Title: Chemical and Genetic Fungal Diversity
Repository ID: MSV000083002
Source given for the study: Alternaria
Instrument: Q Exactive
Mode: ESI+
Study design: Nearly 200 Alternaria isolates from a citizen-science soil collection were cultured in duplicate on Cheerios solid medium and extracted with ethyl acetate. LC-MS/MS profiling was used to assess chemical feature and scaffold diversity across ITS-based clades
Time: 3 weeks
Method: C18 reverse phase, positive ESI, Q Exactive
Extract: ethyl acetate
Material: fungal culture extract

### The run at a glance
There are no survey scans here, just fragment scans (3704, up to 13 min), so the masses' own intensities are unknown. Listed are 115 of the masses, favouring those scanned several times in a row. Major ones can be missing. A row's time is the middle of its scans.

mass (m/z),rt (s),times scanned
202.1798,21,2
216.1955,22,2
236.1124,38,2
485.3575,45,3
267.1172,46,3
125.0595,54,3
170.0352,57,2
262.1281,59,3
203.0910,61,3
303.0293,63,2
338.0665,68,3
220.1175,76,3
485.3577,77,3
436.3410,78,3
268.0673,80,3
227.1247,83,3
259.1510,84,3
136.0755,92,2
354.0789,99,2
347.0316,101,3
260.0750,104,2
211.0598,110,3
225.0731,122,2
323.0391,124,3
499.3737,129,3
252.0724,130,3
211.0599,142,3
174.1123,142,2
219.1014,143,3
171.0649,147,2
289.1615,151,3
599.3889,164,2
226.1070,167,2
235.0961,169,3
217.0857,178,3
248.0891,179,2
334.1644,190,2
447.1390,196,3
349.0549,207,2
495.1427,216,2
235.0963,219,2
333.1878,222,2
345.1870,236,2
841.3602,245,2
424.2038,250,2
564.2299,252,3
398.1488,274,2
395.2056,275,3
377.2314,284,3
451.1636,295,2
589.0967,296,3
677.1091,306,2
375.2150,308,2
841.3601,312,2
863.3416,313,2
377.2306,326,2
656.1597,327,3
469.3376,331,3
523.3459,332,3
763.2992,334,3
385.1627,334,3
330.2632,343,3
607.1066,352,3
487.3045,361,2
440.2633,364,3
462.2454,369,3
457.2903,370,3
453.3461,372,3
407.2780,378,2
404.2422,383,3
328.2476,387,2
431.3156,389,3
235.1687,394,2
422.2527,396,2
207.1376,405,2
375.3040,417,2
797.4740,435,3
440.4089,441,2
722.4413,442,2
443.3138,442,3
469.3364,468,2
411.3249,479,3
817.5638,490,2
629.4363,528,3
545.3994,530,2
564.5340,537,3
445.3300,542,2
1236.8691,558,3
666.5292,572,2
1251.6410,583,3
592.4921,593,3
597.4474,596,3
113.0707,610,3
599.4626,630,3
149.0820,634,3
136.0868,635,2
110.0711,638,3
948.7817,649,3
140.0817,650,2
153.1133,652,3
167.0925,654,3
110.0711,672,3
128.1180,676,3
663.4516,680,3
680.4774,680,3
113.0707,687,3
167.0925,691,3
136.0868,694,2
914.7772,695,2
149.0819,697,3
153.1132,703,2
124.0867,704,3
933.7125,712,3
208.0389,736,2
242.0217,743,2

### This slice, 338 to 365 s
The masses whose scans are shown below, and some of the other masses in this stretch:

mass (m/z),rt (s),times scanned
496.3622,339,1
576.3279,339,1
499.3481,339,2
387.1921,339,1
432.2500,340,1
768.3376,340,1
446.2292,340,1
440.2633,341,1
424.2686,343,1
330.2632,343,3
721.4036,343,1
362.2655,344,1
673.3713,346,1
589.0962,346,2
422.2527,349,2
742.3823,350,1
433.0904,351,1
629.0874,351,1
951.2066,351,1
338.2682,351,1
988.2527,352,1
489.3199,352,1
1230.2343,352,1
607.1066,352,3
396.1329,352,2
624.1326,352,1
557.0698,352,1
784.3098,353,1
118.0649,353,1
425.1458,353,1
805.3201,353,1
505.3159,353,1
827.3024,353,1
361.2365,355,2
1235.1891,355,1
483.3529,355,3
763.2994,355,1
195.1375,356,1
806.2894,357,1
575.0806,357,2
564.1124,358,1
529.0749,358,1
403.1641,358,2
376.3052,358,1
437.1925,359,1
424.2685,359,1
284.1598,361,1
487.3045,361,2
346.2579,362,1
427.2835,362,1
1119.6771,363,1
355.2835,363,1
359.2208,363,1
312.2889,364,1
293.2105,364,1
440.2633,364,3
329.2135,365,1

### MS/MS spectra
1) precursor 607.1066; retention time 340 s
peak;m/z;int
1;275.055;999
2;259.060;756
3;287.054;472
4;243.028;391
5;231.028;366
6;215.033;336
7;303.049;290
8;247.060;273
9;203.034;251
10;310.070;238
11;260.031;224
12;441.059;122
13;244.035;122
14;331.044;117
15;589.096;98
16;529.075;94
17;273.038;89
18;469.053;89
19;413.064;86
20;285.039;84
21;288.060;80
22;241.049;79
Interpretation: Likely Xanthoepocin 130120, COC12OC1(C13OC1(OC)C(=O)c1cc4cc(C)oc(=O)c4c(O)c1C3O)C(O)c1c(cc3cc(C)oc(=O)c3c1O)C2=O or a close isomer (C30H22O14, [M+H]+). Confidence 0.71. Likely class: Naphthopyrans.
Peak assignments: 203.034 C11H7O4+; 215.033 C12H7O4+; 231.028 C12H7O5+; 241.049 C14H9O4+; 243.028 C13H7O5+; 244.035 C13H8O5+•; 247.060 C13H11O5+; 259.060 C14H11O5+; 260.031 C13H8O6+•; 273.038 C14H9O6+; 275.055 C14H11O6+; 285.039 C15H9O6+; 287.054 C15H11O6+; 303.049 C15H11O7+; 331.044 C16H11O8+; 413.064 C24H13O7+ (loss of C6H10O7); 441.059 C25H13O8+ (loss of C5H10O6); 529.075 C28H17O11+ (loss of C2H6O3); 589.096 C30H21O13+ (loss of H2O)

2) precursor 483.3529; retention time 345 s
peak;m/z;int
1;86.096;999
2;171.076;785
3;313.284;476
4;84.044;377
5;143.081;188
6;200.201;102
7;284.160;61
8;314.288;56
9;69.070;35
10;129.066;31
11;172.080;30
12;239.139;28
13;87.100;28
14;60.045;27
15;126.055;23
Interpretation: Best ion formula, uncertain: C25H47N4O5+. Confidence 0.70.
Peak assignments: 84.044 C4H6NO+; 86.096 C5H12N+; 143.081 C6H11N2O2+; 171.076 C7H11N2O3+; 200.201 C12H26NO+; 284.160 C13H22N3O4+ (loss of C12H25NO); 313.284 C18H37N2O2+ (loss of C7H10N2O3)

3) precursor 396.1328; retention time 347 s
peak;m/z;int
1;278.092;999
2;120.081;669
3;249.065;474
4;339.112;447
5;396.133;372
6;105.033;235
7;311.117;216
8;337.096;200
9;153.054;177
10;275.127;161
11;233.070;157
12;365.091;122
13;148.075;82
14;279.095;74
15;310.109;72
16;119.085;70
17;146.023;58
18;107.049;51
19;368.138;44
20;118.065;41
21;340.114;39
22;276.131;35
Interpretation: Formula C24H17N3O3, ion [M+H]+. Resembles 6'-methyl-3-phenylspiro[oxirane-2,7'-quinazolino[3,2-a][1,4]benzodiazepine]-5',13'-dione (CN1C(=O)c2ccccc2-n2c(nc3ccccc3c2=O)C12OC2c1ccccc1) but not peak for peak; possibly an isomer.
Peak assignments: 105.033 C7H5O+; 107.049 C7H7O+; 118.065 C8H8N+; 120.081 C8H10N+; 148.075 C9H10NO+; 233.070 C15H9N2O+ (loss of C9H9NO2); 249.065 C15H9N2O2+ (loss of C9H9NO); 278.092 C16H12N3O2+ (loss of C8H6O); 311.117 C21H15N2O+ (loss of C3H3NO2); 337.096 C22H13N2O2+ (loss of C2H5NO); 339.112 C22H15N2O2+ (loss of C2H3NO); 365.091 C23H13N2O3+ (loss of CH5N); 396.133 precursor

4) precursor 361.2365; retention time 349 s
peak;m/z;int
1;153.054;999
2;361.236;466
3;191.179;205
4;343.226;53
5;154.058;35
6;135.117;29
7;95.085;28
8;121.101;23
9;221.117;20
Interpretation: Ion formula C22H33O4+; adduct and structure open. Confidence 1.00.
Peak assignments: 153.054 C8H9O3+; 191.179 C14H23+ (loss of C8H10O4); 343.226 C22H31O3+ (loss of H2O); 361.236 precursor

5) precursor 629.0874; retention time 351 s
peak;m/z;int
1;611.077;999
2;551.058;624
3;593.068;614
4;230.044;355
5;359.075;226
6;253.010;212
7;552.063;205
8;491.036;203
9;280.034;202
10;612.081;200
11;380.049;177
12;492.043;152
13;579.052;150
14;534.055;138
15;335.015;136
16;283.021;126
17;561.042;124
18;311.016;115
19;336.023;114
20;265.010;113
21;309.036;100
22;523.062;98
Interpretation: Appears at about the same time as scan 1, and the two masses fit one molecule, C30H22O14, as [M+H]+ there and [M+Na]+ here. [M+Na]+ of C30H22O14; a weak lead is Xanthoepocin 130120, COC12OC1(C13OC1(OC)C(=O)c1cc4cc(C)oc(=O)c4c(O)c1C3O)C(O)c1c(cc3cc(C)oc(=O)c3c1O)C2=O or something close to it. Another ion of the same compound would help confirm this. Confidence 0.61.
Peak assignments: 280.034 C14H9NaO5+•; 283.021 C13H8NaO6+; 309.036 C15H10NaO6+; 311.016 C14H8NaO7+; 336.023 C16H9NaO7+•; 359.075 C18H15O8+; 380.049 C18H13NaO8+•; 523.062 C27H16NaO10+ (loss of C3H6O4); 551.058 C28H16NaO11+ (loss of C2H6O3); 611.077 C30H20NaO13+ (loss of H2O)

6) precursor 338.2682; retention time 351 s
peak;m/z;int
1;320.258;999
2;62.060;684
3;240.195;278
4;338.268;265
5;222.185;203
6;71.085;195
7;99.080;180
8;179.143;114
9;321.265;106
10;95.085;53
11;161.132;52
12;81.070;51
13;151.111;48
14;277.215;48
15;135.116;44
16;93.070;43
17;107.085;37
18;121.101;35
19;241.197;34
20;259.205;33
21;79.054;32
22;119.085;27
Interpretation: Likely the lipid NAE 18:3;O (C20H35NO3, [M+H]+). Confidence 0.82.
Peak assignments: 62.060 C2H8NO+; 71.085 C5H11+; 81.070 C6H9+; 93.070 C7H9+; 95.085 C7H11+; 99.080 C6H11O+; 135.116 C10H15+; 151.111 C10H15O+ (loss of C10H21NO2); 161.132 C12H17+ (loss of C8H19NO3); 179.143 C12H19O+ (loss of C8H17NO2); 222.185 C14H24NO+ (loss of C6H12O2); 240.195 C14H26NO2+ (loss of C6H10O); 277.215 C18H29O2+ (loss of C2H7NO); 320.258 C20H34NO2+ (loss of H2O); 321.265 C20H35NO2+•; 338.268 precursor

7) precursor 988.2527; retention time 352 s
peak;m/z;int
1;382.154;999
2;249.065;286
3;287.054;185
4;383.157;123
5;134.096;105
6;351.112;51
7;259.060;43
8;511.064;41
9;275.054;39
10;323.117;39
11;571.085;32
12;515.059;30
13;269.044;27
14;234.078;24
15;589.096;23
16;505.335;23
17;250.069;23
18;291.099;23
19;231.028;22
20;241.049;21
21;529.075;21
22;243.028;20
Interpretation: Best ion formula, uncertain: C54H42N3O16+. Another ion of the same compound would help confirm this. Confidence 0.56.
Peak assignments: 134.096 C9H12N+; 249.065 C15H9N2O2+; 259.060 C14H11O5+; 287.054 C15H11O6+; 382.154 C24H20N3O2+; 511.064 C28H15O10+

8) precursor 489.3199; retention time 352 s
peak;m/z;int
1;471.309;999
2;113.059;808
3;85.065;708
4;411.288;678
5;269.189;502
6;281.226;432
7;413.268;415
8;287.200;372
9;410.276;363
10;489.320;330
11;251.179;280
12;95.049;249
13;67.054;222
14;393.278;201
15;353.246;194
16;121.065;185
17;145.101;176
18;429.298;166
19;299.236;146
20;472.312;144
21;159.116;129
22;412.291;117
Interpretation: Ion formula C29H45O6+; adduct and structure open. Confidence 0.99.
Peak assignments: 67.054 C5H7+; 85.065 C5H9O+; 95.049 C6H7O+; 113.059 C6H9O2+; 121.065 C8H9O+; 145.101 C11H13+; 159.116 C12H15+; 251.179 C19H23+; 269.189 C19H25O+; 281.226 C21H29+; 287.200 C19H27O2+; 299.236 C21H31O+ (loss of C8H14O5); 353.246 C24H33O2+ (loss of C5H12O4); 393.278 C27H37O2+; 411.288 C27H39O3+ (loss of C2H6O3); 413.268 C26H37O4+ (loss of C3H8O2); 429.298 C27H41O4+ (loss of C2H4O2); 471.309 C29H43O5+ (loss of H2O); 489.320 precursor

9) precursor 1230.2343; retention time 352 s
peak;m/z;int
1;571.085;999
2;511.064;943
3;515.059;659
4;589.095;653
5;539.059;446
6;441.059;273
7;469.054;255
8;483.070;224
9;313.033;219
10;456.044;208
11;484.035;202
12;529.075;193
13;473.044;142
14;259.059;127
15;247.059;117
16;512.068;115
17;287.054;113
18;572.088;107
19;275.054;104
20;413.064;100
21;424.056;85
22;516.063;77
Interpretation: Comes out with scan 1, and the two masses fit one molecule, C30H22O14, as [M+H]+ there and [2M+NH4]+ here. So this ion is probably C60H48NO28+.
Peak assignments: 247.059 C13H11O5+; 259.059 C14H11O5+; 275.054 C14H11O6+; 287.054 C15H11O6+; 313.033 C16H9O7+; 424.056 C10H18NO17+; 483.070 C27H15O9+; 484.035 C18H14NO15+; 511.064 C28H15O10+; 515.059 C27H15O11+

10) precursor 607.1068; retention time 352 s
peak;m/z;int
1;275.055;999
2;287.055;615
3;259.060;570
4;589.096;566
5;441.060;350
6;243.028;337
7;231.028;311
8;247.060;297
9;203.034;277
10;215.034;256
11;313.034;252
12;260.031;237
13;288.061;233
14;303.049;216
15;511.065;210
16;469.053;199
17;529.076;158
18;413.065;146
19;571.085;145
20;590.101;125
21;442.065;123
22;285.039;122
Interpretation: Tentative: Xanthoepocin 130120 (C30H22O14, [M+H]+), COC12OC1(C13OC1(OC)C(=O)c1cc4cc(C)oc(=O)c4c(O)c1C3O)C(O)c1c(cc3cc(C)oc(=O)c3c1O)C2=O, or a close isomer.
Peak assignments: 215.034 C12H7O4+; 231.028 C12H7O5+; 243.028 C13H7O5+; 247.060 C13H11O5+; 259.060 C14H11O5+; 275.055 C14H11O6+; 287.055 C15H11O6+; 303.049 C15H11O7+; 313.034 C16H9O7+; 413.065 C24H13O7+ (loss of C6H10O7); 441.060 C25H13O8+ (loss of C5H10O6); 511.065 C28H15O10+; 571.085 C30H19O12+ (loss of 2 H2O); 589.096 C30H21O13+ (loss of H2O)

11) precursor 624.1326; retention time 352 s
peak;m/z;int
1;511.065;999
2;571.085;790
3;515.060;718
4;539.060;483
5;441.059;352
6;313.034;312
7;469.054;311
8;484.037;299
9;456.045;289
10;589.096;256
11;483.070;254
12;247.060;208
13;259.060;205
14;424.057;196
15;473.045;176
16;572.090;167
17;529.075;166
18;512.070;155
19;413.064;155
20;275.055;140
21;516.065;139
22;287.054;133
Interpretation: Comes out with scan 1, and the two masses fit one molecule, C30H22O14, as [M+H]+ there and [M+NH4]+ here. Likely Xanthoepocin 130120, COC12OC1(C13OC1(OC)C(=O)c1cc4cc(C)oc(=O)c4c(O)c1C3O)C(O)c1c(cc3cc(C)oc(=O)c3c1O)C2=O or a close isomer (C30H22O14, [M+NH4]+). Confidence 0.85.
Peak assignments: 247.060 C13H11O5+; 259.060 C14H11O5+; 275.055 C14H11O6+; 287.054 C15H11O6+; 313.034 C16H9O7+; 413.064 C24H13O7+; 441.059 C25H13O8+ (loss of C5H13NO6); 483.070 C27H15O9+; 511.065 C28H15O10+; 515.060 C27H15O11+; 529.075 C28H17O11+; 539.060 C29H15O11+; 571.085 C30H19O12+ (loss of 2 H2O + NH3); 589.096 C30H21O13+ (loss of H2O + NH3)
Structure candidates for C30H22O14 [M+NH4]+, most likely first: Xanthoepocin 130120, COC12OC1(C13OC1(OC)C(=O)c1cc4cc(C)oc(=O)c4c(O)c1C3O)C(O)c1c(cc3cc(C)oc(=O)c3c1O)C2=O 0.37; other 0.63

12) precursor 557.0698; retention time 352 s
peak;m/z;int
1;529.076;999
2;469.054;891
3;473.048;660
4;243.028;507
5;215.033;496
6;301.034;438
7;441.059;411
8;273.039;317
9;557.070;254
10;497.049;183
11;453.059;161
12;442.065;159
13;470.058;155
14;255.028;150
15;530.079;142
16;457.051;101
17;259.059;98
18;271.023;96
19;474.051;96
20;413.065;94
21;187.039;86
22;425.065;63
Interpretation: Likely formula C29H16O12 ([M+H]+, ion C29H17O12+). Confidence 0.78.
Peak assignments: 187.039 C11H7O3+; 215.033 C12H7O4+; 243.028 C13H7O5+; 273.039 C14H9O6+; 301.034 C15H9O7+; 413.065 C24H13O7+ (loss of C5H4O5); 425.065 C25H13O7+ (loss of C4H4O5); 441.059 C25H13O8+ (loss of C4H4O4); 529.076 C28H17O11+ (loss of CO); 557.070 precursor

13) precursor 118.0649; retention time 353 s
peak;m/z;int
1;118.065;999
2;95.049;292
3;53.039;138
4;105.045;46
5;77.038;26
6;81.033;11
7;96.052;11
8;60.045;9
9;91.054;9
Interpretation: Best ion formula, uncertain: C8H8N+.

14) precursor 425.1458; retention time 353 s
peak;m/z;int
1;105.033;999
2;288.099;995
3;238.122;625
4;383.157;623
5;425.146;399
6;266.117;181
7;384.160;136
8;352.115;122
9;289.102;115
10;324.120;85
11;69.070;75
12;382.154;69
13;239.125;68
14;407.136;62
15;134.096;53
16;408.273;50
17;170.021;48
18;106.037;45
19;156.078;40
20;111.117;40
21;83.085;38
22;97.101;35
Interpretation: Likely formula C24H22N2O4 ([M+Na]+, ion C24H22N2NaO4+). Another ion of the same compound would help confirm this. Confidence 0.90.
Peak assignments: 69.070 C5H9+; 105.033 C7H5O+; 111.117 C8H15+; 134.096 C9H12N+; 156.078 C9H11NNa+; 170.021 C8H5NNaO2+; 238.122 C16H16NO+ (loss of C8H6NNaO3); 266.117 C17H16NO2+ (loss of C7H6NNaO2); 288.099 C17H15NNaO2+ (loss of C7H7NO2); 407.136 C24H20N2NaO3+ (loss of H2O); 425.146 precursor

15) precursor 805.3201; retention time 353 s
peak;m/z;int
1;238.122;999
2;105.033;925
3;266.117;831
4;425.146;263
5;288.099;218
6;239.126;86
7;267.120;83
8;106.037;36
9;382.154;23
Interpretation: Comes out with scan 14, and together they fit one molecule, C24H22N2O4, as [M+Na]+ there and [2M+H]+ here. The ion is then C48H45N4O8+.
Peak assignments: 105.033 C7H5O+; 238.122 C16H16NO+; 266.117 C17H16NO2+; 288.099 C16H16O5+•

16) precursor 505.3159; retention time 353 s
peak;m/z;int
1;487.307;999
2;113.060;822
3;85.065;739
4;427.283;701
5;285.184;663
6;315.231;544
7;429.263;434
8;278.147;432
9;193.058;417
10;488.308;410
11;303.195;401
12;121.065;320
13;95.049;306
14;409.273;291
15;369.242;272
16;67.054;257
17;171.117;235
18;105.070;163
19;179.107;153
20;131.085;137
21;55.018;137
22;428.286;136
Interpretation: Best ion formula, uncertain: C29H45O7+. A better scan would help confirm this. Confidence 0.62.
Peak assignments: 55.018 C3H3O+; 67.054 C5H7+; 85.065 C5H9O+; 95.049 C6H7O+; 105.070 C8H9+; 113.060 C6H9O2+; 121.065 C8H9O+; 131.085 C10H11+; 171.117 C13H15+; 179.107 C11H15O2+; 285.184 C19H25O2+; 303.195 C19H27O3+; 315.231 C21H31O2+ (loss of C8H14O5); 369.242 C24H33O3+ (loss of C5H12O4); 409.273 C27H37O3+; 427.283 C27H39O4+ (loss of C2H6O3); 429.263 C26H37O5+ (loss of C3H8O2)

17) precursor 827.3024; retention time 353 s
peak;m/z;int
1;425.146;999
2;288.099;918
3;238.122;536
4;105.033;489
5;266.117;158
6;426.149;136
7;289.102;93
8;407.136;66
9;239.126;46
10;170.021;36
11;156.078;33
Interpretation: Appears at about the same time as scan 14, and together they fit one molecule, C24H22N2O4, as [M+Na]+ there and [2M+Na]+ here. That would make the ion C48H44N4NaO8+.
Peak assignments: 105.033 C7H5O+; 238.122 C16H16NO+; 266.117 C17H16NO2+; 288.099 C17H15NNaO2+; 407.136 C24H20N2NaO3+

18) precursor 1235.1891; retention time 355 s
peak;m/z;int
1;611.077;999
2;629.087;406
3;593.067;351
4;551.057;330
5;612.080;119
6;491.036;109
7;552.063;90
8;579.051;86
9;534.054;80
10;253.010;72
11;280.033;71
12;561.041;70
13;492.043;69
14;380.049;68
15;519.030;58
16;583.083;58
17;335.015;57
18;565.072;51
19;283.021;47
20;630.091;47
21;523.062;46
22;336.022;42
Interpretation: This mass peaks at the same time as that of scan 1, and together they fit one molecule, C30H22O14, as [M+H]+ there and [2M+Na]+ here. That would make the ion C60H44NaO28+.

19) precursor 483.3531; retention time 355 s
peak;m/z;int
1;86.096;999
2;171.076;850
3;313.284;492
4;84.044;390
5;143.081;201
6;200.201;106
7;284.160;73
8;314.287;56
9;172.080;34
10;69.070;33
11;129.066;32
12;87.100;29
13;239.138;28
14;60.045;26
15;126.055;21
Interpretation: Best ion formula, uncertain: C25H47N4O5+. Confidence 0.70.
Peak assignments: 84.044 C4H6NO+; 86.096 C5H12N+; 143.081 C6H11N2O2+; 171.076 C7H11N2O3+; 200.201 C12H26NO+; 284.160 C13H22N3O4+ (loss of C12H25NO); 313.284 C18H37N2O2+ (loss of C7H10N2O3)

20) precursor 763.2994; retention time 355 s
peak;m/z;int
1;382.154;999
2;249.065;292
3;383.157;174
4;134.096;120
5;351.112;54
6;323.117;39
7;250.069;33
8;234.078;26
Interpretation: Ion formula C48H39N6O4+; adduct and structure open. Confidence 0.92. Likely class: Pyrimidodiazepines.
Peak assignments: 134.096 C9H12N+; 249.065 C15H9N2O2+; 351.112 C23H15N2O2+; 382.154 C24H20N3O2+

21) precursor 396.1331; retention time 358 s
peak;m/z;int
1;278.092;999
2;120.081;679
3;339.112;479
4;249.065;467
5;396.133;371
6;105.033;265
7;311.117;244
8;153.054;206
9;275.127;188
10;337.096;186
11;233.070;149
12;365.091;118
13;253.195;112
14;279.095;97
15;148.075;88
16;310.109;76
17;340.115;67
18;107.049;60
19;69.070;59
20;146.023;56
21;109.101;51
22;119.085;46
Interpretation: Tentative: 6'-methyl-3-phenylspiro[oxirane-2,7'-quinazolino[3,2-a][1,4]benzodiazepine]-5',13'-dione (C24H17N3O3, [M+H]+), c1ccc(C2OC23c2nc4ccccc4c(=O)n2-c2ccccc2C(=O)N3C)cc1, or a close isomer.
Peak assignments: 105.033 C7H5O+; 107.049 C7H7O+; 120.081 C8H10N+; 148.075 C9H10NO+; 233.070 C15H9N2O+ (loss of C9H9NO2); 249.065 C15H9N2O2+ (loss of C9H9NO); 278.092 C16H12N3O2+ (loss of C8H6O); 311.117 C21H15N2O+ (loss of C3H3NO2); 337.096 C22H13N2O2+ (loss of C2H5NO); 339.112 C22H15N2O2+ (loss of C2H3NO); 365.091 C23H13N2O3+ (loss of CH5N); 396.133 precursor

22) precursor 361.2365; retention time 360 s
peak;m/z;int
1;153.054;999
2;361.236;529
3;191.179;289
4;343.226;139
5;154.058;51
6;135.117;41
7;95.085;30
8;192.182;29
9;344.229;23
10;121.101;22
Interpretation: Likely formula C22H32O4 ([M+H]+, ion C22H33O4+). Confidence 0.93.
Peak assignments: 135.117 C10H15+; 153.054 C8H9O3+; 191.179 C14H23+ (loss of C8H10O4); 343.226 C22H31O3+ (loss of H2O); 361.236 precursor

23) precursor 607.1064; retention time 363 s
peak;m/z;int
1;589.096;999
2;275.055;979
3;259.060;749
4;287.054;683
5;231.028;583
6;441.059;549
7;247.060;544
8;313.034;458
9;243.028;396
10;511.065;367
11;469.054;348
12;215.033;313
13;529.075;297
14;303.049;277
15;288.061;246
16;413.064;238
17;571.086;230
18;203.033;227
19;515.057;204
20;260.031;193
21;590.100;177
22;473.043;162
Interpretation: Level 3: C30H22O14 | [M+H]+ | Xanthoepocin 130120 or isomer | COC12OC1(C13OC1(OC)C(=O)c1cc4cc(C)oc(=O)c4c(O)c1C3O)C(O)c1c(cc3cc(C)oc(=O)c3c1O)C2=O.
Peak assignments: 215.033 C12H7O4+; 231.028 C12H7O5+; 243.028 C13H7O5+; 247.060 C13H11O5+; 259.060 C14H11O5+; 275.055 C14H11O6+; 287.054 C15H11O6+; 288.061 C15H12O6+•; 303.049 C15H11O7+; 313.034 C16H9O7+; 413.064 C24H13O7+ (loss of C6H10O7); 441.059 C25H13O8+ (loss of C5H10O6); 511.065 C28H15O10+; 571.086 C30H19O12+ (loss of 2 H2O); 589.096 C30H21O13+ (loss of H2O)

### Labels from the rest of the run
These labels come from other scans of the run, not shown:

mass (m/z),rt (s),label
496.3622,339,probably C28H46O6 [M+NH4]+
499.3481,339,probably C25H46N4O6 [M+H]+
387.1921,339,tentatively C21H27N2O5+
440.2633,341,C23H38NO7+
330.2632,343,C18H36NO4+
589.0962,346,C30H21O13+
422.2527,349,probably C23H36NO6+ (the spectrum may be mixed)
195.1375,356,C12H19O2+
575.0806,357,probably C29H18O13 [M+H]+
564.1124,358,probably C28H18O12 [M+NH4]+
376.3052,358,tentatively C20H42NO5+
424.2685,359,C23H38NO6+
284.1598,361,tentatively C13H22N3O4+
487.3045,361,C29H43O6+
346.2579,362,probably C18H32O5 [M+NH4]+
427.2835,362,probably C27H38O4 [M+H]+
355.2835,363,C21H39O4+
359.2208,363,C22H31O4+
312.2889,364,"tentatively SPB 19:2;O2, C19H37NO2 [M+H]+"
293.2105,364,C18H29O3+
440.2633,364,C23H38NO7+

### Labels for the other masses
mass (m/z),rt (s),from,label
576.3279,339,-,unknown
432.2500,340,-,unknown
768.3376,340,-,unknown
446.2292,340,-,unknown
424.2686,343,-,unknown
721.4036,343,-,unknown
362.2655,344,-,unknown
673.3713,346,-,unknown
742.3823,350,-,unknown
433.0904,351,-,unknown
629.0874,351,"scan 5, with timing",probably [M+Na]+ of the molecule that gives 607.1066 (likely Xanthoepocin 130120 or an isomer)
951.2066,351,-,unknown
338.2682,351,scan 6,"likely NAE 18:3;O, C20H35NO3 [M+H]+"
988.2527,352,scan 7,tentatively C54H42N3O16+
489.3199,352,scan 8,C29H45O6+
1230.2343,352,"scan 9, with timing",probably [2M+NH4]+ of the molecule that gives 607.1066 (likely Xanthoepocin 130120 or an isomer)
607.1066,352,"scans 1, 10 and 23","likely Xanthoepocin 130120 or an isomer, C30H22O14 [M+H]+"
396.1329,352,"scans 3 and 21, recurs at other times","tentatively 6'-methyl-3-phenylspiro[oxirane-2,7'-quinazolino[3,2-a][1,4]benzodiazepine]-5',13'-dione or an isomer, C24H17N3O3 [M+H]+ (perhaps background, or a peak's tail)"
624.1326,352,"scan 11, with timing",probably [M+NH4]+ of the molecule that gives 607.1066 (likely Xanthoepocin 130120 or an isomer)
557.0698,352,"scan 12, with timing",probably [M+H-H2O]+ of the molecule that gives 575.0806 (C29H18O13)
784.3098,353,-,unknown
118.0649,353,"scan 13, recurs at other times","tentatively C8H8N+ (perhaps background, or a peak's tail)"
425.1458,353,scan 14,probably C24H22N2O4 [M+Na]+
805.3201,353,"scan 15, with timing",probably [2M+H]+ of the molecule that gives 425.1458 (C24H22N2O4)
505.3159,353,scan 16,tentatively C29H45O7+
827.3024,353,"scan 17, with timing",probably [2M+Na]+ of the molecule that gives 425.1458 (C24H22N2O4)
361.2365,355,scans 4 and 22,probably C22H32O4 [M+H]+
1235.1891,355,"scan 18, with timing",probably [2M+Na]+ of the molecule that gives 607.1066 (likely Xanthoepocin 130120 or an isomer)
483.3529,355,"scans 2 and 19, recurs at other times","tentatively C25H47N4O5+ (perhaps background, or a peak's tail)"
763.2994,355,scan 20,C48H39N6O4+
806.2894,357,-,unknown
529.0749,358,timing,probably [M+H-H2O]+ of the molecule that gives 564.1124 (C28H18O12)
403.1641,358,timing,probably [M+H]+ of the molecule that gives 425.1458 (C24H22N2O4)
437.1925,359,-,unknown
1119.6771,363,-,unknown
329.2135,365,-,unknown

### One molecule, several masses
- At 352 s, 5 masses probably come from one molecule, likely Xanthoepocin 130120 or an isomer (C30H22O14): 607.1066 [M+H]+, 629.0874 [M+Na]+, 624.1326 [M+NH4]+, 1235.1891 [2M+Na]+ and 1230.2343 [2M+NH4]+.
- At 353 s, 4 masses probably come from one molecule, C24H22N2O4: 425.1458 [M+Na]+, 403.1641 [M+H]+, 805.3201 [2M+H]+ and 827.3024 [2M+Na]+.
- At 357 s, 2 masses probably come from one molecule, C29H18O13: 575.0806 [M+H]+ and 557.0698 [M+H-H2O]+.
- At 358 s, 2 masses probably come from one molecule, C28H18O12: 564.1124 [M+NH4]+ and 529.0749 [M+H-H2O]+.